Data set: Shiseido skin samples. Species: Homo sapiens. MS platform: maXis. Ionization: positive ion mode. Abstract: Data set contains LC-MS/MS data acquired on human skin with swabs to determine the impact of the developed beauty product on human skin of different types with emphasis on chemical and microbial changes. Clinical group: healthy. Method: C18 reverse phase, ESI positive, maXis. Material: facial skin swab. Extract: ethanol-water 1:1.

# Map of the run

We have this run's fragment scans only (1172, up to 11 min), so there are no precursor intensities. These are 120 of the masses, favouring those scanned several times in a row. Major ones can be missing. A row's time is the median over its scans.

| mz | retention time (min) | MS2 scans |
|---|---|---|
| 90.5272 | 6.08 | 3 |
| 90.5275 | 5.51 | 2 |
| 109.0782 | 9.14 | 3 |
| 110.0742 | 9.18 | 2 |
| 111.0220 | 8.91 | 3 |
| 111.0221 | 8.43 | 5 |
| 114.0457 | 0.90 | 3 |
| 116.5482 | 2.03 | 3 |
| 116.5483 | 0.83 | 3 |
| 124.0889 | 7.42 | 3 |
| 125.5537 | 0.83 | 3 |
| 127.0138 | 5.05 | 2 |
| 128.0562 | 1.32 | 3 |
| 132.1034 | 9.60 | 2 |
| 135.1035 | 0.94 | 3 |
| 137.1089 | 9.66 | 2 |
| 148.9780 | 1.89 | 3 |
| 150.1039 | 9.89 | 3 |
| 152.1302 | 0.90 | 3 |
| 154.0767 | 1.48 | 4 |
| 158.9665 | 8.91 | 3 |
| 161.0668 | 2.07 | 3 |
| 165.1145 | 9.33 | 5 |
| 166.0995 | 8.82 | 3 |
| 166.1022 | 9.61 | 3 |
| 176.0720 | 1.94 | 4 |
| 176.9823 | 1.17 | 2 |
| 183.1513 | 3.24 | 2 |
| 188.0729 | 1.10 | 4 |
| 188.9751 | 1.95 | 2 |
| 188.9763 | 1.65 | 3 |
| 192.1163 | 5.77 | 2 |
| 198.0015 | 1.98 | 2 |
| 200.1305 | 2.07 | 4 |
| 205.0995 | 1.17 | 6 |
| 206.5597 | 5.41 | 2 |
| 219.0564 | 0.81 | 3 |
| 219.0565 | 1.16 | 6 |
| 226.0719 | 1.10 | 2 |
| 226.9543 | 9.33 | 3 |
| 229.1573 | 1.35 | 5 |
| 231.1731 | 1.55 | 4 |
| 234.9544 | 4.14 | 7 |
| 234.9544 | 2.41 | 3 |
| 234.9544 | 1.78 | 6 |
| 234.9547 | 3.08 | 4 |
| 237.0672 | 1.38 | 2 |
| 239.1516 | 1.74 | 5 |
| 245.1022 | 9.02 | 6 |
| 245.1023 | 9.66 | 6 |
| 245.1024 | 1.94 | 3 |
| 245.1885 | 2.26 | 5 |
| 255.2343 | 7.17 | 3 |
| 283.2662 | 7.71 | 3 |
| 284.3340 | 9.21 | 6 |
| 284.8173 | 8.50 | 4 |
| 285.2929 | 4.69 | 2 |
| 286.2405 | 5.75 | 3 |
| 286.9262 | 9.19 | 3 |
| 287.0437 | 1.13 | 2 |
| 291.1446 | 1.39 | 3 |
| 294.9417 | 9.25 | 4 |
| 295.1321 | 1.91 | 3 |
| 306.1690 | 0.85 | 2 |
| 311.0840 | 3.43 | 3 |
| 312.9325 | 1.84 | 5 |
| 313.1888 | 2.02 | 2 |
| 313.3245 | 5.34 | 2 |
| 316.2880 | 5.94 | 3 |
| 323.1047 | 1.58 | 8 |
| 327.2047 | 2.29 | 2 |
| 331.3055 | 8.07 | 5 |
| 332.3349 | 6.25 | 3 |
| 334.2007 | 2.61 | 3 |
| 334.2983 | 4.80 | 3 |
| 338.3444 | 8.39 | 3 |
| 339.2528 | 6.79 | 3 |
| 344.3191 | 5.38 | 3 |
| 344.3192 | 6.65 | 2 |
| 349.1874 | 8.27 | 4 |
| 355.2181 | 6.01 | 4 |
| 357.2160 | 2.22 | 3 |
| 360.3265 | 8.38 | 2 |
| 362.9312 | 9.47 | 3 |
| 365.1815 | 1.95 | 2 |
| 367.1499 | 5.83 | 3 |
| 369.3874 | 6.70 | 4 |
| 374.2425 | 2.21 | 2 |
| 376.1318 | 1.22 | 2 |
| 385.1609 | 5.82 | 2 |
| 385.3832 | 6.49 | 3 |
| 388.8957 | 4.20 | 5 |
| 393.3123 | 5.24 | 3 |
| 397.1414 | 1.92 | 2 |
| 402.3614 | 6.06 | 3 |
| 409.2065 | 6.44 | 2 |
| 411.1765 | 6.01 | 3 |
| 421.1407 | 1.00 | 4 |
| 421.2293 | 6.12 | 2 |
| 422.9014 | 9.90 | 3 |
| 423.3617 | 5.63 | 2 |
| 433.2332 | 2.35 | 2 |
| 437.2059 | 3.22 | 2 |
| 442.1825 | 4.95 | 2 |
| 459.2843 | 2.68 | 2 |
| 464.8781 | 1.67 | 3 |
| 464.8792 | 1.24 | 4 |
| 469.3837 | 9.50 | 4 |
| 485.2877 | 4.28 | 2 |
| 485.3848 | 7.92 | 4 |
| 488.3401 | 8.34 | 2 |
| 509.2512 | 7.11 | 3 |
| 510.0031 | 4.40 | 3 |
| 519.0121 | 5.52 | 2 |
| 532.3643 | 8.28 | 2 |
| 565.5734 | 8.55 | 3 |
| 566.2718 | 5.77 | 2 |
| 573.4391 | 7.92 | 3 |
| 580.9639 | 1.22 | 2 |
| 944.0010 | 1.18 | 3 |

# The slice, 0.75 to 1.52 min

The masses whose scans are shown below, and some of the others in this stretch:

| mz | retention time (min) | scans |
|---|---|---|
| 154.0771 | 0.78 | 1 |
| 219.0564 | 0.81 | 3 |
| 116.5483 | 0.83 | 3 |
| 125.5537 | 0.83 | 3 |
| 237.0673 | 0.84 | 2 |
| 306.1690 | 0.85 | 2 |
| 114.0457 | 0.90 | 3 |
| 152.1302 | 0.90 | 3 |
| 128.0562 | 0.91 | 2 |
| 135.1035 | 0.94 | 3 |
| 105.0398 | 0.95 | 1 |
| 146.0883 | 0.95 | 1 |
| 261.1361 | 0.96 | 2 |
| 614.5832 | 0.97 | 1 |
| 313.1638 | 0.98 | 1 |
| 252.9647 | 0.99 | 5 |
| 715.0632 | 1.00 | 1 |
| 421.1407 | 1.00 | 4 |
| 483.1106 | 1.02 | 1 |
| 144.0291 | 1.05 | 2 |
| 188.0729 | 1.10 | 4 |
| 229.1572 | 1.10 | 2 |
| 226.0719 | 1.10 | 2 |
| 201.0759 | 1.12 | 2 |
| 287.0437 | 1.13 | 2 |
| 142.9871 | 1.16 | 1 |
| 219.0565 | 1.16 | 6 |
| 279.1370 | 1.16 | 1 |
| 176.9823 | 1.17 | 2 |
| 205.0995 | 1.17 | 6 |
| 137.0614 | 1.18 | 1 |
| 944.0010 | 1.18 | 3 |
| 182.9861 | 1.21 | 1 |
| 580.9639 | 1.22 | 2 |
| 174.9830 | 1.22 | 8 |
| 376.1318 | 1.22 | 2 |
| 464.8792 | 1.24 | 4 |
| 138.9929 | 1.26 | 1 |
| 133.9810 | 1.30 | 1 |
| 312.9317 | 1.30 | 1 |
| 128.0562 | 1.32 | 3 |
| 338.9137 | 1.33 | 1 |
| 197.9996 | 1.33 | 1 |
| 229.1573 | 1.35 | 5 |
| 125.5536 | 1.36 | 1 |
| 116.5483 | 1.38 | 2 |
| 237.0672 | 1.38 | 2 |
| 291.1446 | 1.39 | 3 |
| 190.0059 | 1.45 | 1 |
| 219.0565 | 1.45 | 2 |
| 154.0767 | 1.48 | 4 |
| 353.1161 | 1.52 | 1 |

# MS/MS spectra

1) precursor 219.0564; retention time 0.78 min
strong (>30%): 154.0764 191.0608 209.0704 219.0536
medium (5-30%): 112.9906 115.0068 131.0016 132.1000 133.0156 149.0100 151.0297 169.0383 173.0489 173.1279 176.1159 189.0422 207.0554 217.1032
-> Tentative composition C14H7N2O+. This ion alone may not settle the call.

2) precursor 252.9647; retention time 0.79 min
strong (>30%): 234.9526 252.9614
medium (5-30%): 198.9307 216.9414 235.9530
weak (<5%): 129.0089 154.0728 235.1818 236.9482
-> Likely inorganic or metal-containing ion.

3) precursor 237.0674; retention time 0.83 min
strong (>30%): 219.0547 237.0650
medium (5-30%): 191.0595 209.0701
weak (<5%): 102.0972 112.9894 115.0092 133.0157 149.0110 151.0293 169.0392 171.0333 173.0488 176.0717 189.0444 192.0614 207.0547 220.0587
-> Ion C14H9N2O2+, likely [M+H]+ of C14H8N2O2; structure open. A better scan would help confirm this.
Possible structures for C14H8N2O2 [M+H]+ (probability):
O=c1[nH]c2cc3c4c(cccc4c2[nH]c1=O)C=C3: 0.20
O=c1ccc2nc(O)cc3c4ccccc4n1c23: 0.08
O=c1cccc(C#CC#Cc2cccc(=O)[nH]2)[nH]1: 0.06
none of these: 0.66
Assigned peaks:
191.0595 = C13H7N2+ (CH2O2 lost)
207.0547 = C13H7N2O+ (CH2O lost)
209.0701 = C13H9N2O+ (CO lost)
237.0650 = precursor

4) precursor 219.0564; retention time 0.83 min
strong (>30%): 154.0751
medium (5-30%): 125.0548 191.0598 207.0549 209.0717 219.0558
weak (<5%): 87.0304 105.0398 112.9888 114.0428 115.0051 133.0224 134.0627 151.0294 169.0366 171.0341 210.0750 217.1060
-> Comes out with scan 3, and together they fit one molecule, C14H8N2O2, as [M+H]+ there and [M+H-H2O]+ here. That would make the ion C14H7N2O+.

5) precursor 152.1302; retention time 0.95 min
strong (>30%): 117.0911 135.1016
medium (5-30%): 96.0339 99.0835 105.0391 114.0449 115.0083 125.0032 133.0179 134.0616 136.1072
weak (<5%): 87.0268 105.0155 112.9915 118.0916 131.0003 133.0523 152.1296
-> Ion C6H18NO3+, likely [M+NH4]+ of C6H14O3; structure open. A better scan would help confirm this.
Possible structures for C6H14O3 [M+NH4]+ (probability):
1,1'-oxydi-2-propanol, CC(O)COCC(C)O: 0.12
poly(propylene glycol) macromolecule, CC(O)COC(C)CO: 0.09
3-(3-hydroxypropoxy)propan-1-ol, OCCCOCCCO: 0.05
none of these: 0.74
Assigned peaks:
117.0911 = C6H13O2+ (H2O + NH3 lost)
135.1016 = C6H15O3+ (NH3 lost)
152.1296 = precursor

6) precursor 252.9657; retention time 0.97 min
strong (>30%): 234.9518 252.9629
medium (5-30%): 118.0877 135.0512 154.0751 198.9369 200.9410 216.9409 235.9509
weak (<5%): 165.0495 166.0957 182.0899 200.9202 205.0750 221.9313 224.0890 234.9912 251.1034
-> Likely inorganic or metal-containing ion.

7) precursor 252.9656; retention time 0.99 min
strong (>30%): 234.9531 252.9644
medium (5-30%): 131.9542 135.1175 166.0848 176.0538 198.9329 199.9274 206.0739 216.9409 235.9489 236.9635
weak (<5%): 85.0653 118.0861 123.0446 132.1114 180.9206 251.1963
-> Likely inorganic or metal-containing ion.

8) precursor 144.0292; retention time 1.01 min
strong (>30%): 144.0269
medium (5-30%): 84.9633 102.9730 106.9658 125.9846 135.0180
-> Likely inorganic or metal-containing ion. A better scan would help confirm this.

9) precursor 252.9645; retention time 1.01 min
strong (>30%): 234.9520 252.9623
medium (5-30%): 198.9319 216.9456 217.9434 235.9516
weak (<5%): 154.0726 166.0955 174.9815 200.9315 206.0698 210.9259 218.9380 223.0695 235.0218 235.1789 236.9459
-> Likely inorganic or metal-containing ion.

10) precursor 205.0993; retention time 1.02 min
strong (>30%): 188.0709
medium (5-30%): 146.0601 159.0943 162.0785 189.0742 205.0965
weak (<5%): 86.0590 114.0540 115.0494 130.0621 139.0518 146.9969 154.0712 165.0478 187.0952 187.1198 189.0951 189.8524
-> [M+H]+ of C11H12N2O2, probably Tryptophan, NC(Cc1c[nH]c2ccccc12)C(=O)O.
Possible structures for C11H12N2O2 [M+H]+ (probability):
Tryptophan, NC(Cc1c[nH]c2ccccc12)C(=O)O: 0.72
2-(1H-indol-3-ylmethylamino)acetic acid, O=C(O)CNCc1c[nH]c2ccccc12: 0.05
none of these: 0.23
Assigned peaks:
139.0518 = C6H7N2O2+ (C5H6 lost)
146.0601 = C9H8NO+ (C2H5NO lost)
188.0709 = C11H10NO2+ (NH3 lost)
205.0965 = precursor

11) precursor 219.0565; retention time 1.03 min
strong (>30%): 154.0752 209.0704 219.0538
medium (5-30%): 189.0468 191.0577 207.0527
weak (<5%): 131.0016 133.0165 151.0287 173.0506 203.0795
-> Tentative composition C14H7N2O+. This ion alone may not settle the call. Much of the strong signal is not assigned to this ion.

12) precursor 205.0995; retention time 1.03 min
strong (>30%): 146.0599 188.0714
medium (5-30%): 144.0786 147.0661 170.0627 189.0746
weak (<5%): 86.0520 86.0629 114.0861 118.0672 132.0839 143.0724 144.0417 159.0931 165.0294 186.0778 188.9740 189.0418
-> [M+H]+ of C11H12N2O2; best candidate, uncertain: Tryptophan, NC(Cc1c[nH]c2ccccc12)C(=O)O. A better scan would help confirm this.
Possible structures for C11H12N2O2 [M+H]+ (probability):
Tryptophan, NC(Cc1c[nH]c2ccccc12)C(=O)O: 0.55
2-(1H-indol-3-ylmethylamino)acetic acid, O=C(O)CNCc1c[nH]c2ccccc12: 0.14
none of these: 0.31
Assigned peaks:
146.0599 = C9H8NO+ (C2H5NO lost)
188.0714 = C11H10NO2+ (NH3 lost)

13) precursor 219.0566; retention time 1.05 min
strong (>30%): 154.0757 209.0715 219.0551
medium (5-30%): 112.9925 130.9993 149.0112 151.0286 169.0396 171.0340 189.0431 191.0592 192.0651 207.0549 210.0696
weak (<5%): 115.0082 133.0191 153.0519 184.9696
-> Reads as calcium adduct ion (CaC7H15O5+). A better scan would help confirm this.

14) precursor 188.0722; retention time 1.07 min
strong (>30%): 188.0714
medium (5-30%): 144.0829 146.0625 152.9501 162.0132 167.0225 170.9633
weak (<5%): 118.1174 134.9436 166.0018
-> Elutes with scan 10, and together they fit one molecule, C11H12N2O2, as [M+H]+ there and [M+H-NH3]+ here. So this ion is probably C11H10NO2+.

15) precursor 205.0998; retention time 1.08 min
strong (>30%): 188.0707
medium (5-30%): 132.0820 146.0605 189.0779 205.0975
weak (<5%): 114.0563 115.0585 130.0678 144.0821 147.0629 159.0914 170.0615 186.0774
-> [M+H]+ of C11H12N2O2, probably Tryptophan, NC(Cc1c[nH]c2ccccc12)C(=O)O.
Possible structures for C11H12N2O2 [M+H]+ (probability):
Tryptophan, NC(Cc1c[nH]c2ccccc12)C(=O)O: 0.82
none of these: 0.18
Assigned peaks:
132.0820 = C9H10N+ (*Cc1c[nH]c2ccccc12)
146.0605 = C9H8NO+ (C2H5NO lost)
188.0707 = C11H10NO2+ (NH3 lost)
205.0975 = precursor

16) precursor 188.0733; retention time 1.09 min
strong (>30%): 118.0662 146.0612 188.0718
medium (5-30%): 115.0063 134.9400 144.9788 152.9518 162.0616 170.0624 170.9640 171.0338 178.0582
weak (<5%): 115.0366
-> Appears at about the same time as scan 10, and the two masses fit one molecule, C11H12N2O2, as [M+H]+ there and [M+H-NH3]+ here. Going by this scan only: Precursor loses H2O to 170.0624, C2H2O to 146.0612.

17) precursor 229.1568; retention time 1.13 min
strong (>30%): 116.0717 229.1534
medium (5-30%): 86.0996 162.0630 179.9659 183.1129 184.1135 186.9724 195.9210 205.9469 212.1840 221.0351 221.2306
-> Ion formula C11H21N2O3+; adduct and structure open. A better scan would help confirm this.

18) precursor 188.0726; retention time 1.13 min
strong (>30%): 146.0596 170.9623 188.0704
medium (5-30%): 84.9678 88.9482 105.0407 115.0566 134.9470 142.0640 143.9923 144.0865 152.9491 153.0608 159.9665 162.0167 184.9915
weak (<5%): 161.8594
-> Appears at about the same time as scan 10, and together they fit one molecule, C11H12N2O2, as [M+H]+ there and [M+H-NH3]+ here. The ion is then C11H10NO2+.

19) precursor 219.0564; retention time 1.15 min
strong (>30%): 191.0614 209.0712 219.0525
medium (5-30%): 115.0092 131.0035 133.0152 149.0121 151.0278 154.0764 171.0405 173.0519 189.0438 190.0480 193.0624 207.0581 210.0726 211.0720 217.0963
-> Likely metal adduct ion.

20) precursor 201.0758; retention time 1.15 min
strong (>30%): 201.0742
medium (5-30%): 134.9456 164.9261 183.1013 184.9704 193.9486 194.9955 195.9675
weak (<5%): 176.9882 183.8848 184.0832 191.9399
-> Likely inorganic or metal-containing ion. A better scan would help confirm this.

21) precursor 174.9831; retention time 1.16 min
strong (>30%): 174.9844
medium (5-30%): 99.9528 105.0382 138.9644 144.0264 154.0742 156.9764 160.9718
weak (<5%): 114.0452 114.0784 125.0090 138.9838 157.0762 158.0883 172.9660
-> Likely inorganic or metal-containing ion. A better scan would help confirm this.

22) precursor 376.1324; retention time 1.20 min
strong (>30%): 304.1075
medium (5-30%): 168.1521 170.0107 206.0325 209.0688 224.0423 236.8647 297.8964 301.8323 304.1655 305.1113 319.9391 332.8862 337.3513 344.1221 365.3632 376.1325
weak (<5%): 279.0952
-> Candidate ion formulas, none certain: C18H22N3O4S+ 0.27.

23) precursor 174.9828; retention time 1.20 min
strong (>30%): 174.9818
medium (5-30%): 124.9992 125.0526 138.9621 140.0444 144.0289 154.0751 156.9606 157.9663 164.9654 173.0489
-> Likely inorganic or metal-containing ion. A better scan would help confirm this.

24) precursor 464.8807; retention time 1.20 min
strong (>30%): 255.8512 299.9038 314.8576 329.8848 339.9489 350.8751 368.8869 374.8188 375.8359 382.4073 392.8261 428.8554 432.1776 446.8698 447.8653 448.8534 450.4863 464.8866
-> Precursor loses H2O to 446.8698.

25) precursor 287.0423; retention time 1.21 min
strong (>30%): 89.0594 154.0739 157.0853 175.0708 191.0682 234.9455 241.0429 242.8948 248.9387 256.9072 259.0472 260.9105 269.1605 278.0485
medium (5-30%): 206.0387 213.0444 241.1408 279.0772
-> Precursor loses CO to 259.0472. Low-mass fragments fit 89.0594 C4H9O2+. Possible markers: 89.0594 (polyethylene glycol unit).

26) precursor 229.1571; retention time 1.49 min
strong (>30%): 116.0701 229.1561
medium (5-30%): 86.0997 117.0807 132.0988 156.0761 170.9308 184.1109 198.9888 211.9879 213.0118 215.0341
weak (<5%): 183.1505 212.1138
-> Ion formula C11H21N2O3+; adduct and structure open. A better scan would help confirm this.

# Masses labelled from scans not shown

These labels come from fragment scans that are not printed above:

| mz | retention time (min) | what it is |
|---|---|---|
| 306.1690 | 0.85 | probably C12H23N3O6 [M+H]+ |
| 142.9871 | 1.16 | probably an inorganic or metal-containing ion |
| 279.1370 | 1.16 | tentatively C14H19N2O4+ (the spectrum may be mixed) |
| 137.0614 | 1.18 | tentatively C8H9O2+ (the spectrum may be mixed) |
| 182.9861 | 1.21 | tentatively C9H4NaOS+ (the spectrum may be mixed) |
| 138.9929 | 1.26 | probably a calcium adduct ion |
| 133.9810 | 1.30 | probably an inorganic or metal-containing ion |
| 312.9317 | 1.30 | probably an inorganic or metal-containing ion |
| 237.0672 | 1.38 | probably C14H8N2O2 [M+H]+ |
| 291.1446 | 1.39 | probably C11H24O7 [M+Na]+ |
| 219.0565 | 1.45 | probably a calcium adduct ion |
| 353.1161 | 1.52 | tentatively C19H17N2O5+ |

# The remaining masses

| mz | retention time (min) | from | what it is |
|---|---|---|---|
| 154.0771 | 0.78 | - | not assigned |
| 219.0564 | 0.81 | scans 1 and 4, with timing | probably [M+H-H2O]+ of the molecule that gives 237.0673 (C14H8N2O2) |
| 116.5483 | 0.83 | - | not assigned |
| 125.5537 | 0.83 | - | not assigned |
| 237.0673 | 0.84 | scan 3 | probably C14H8N2O2 [M+H]+ |
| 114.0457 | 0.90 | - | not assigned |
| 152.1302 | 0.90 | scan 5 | probably C6H14O3 [M+NH4]+ |
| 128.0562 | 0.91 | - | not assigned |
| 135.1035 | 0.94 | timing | probably [M+H]+ of the molecule that gives 152.1302 (C6H14O3) |
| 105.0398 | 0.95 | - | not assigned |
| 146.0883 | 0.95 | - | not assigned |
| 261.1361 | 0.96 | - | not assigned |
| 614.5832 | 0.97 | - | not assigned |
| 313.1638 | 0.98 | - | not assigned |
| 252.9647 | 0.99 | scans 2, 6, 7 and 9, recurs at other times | probably an inorganic or metal-containing ion (perhaps background, or a peak's tail) |
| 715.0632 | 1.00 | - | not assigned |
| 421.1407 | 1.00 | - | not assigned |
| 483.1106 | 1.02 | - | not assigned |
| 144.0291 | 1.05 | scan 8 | probably an inorganic or metal-containing ion |
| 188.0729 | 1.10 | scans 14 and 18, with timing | probably [M+H-NH3]+ of the molecule that gives 205.0995 (likely Tryptophan) |
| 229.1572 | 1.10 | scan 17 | probably C11H21N2O3+ |
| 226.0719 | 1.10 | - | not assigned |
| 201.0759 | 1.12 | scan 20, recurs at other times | probably an inorganic or metal-containing ion (perhaps background, or a peak's tail) |
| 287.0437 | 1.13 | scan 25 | not assigned |
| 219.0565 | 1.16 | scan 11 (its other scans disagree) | tentatively C14H7N2O+ (the spectrum may be mixed) |
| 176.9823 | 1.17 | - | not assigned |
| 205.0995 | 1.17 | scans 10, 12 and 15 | likely Tryptophan, C11H12N2O2 [M+H]+ |
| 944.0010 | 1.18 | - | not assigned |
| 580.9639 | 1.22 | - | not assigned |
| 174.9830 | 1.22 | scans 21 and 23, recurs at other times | probably an inorganic or metal-containing ion (perhaps background, or a peak's tail) |
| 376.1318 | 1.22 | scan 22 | not assigned |
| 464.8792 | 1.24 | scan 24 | not assigned |
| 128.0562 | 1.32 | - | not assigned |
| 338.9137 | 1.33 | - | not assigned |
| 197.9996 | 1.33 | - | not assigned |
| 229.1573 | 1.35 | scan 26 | probably C11H21N2O3+ |
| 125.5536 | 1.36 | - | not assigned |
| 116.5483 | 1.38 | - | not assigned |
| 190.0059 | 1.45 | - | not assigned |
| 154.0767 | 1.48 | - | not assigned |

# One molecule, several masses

- At 0.84 min, 2 masses probably come from one molecule, C14H8N2O2: 237.0673 [M+H]+ and 219.0564 [M+H-H2O]+.
- At 0.90 min, 2 masses probably come from one molecule, C6H14O3: 152.1302 [M+NH4]+ and 135.1035 [M+H]+.
- At 1.17 min, 2 masses probably come from one molecule, likely Tryptophan (C11H12N2O2): 205.0995 [M+H]+ and 188.0729 [M+H-NH3]+.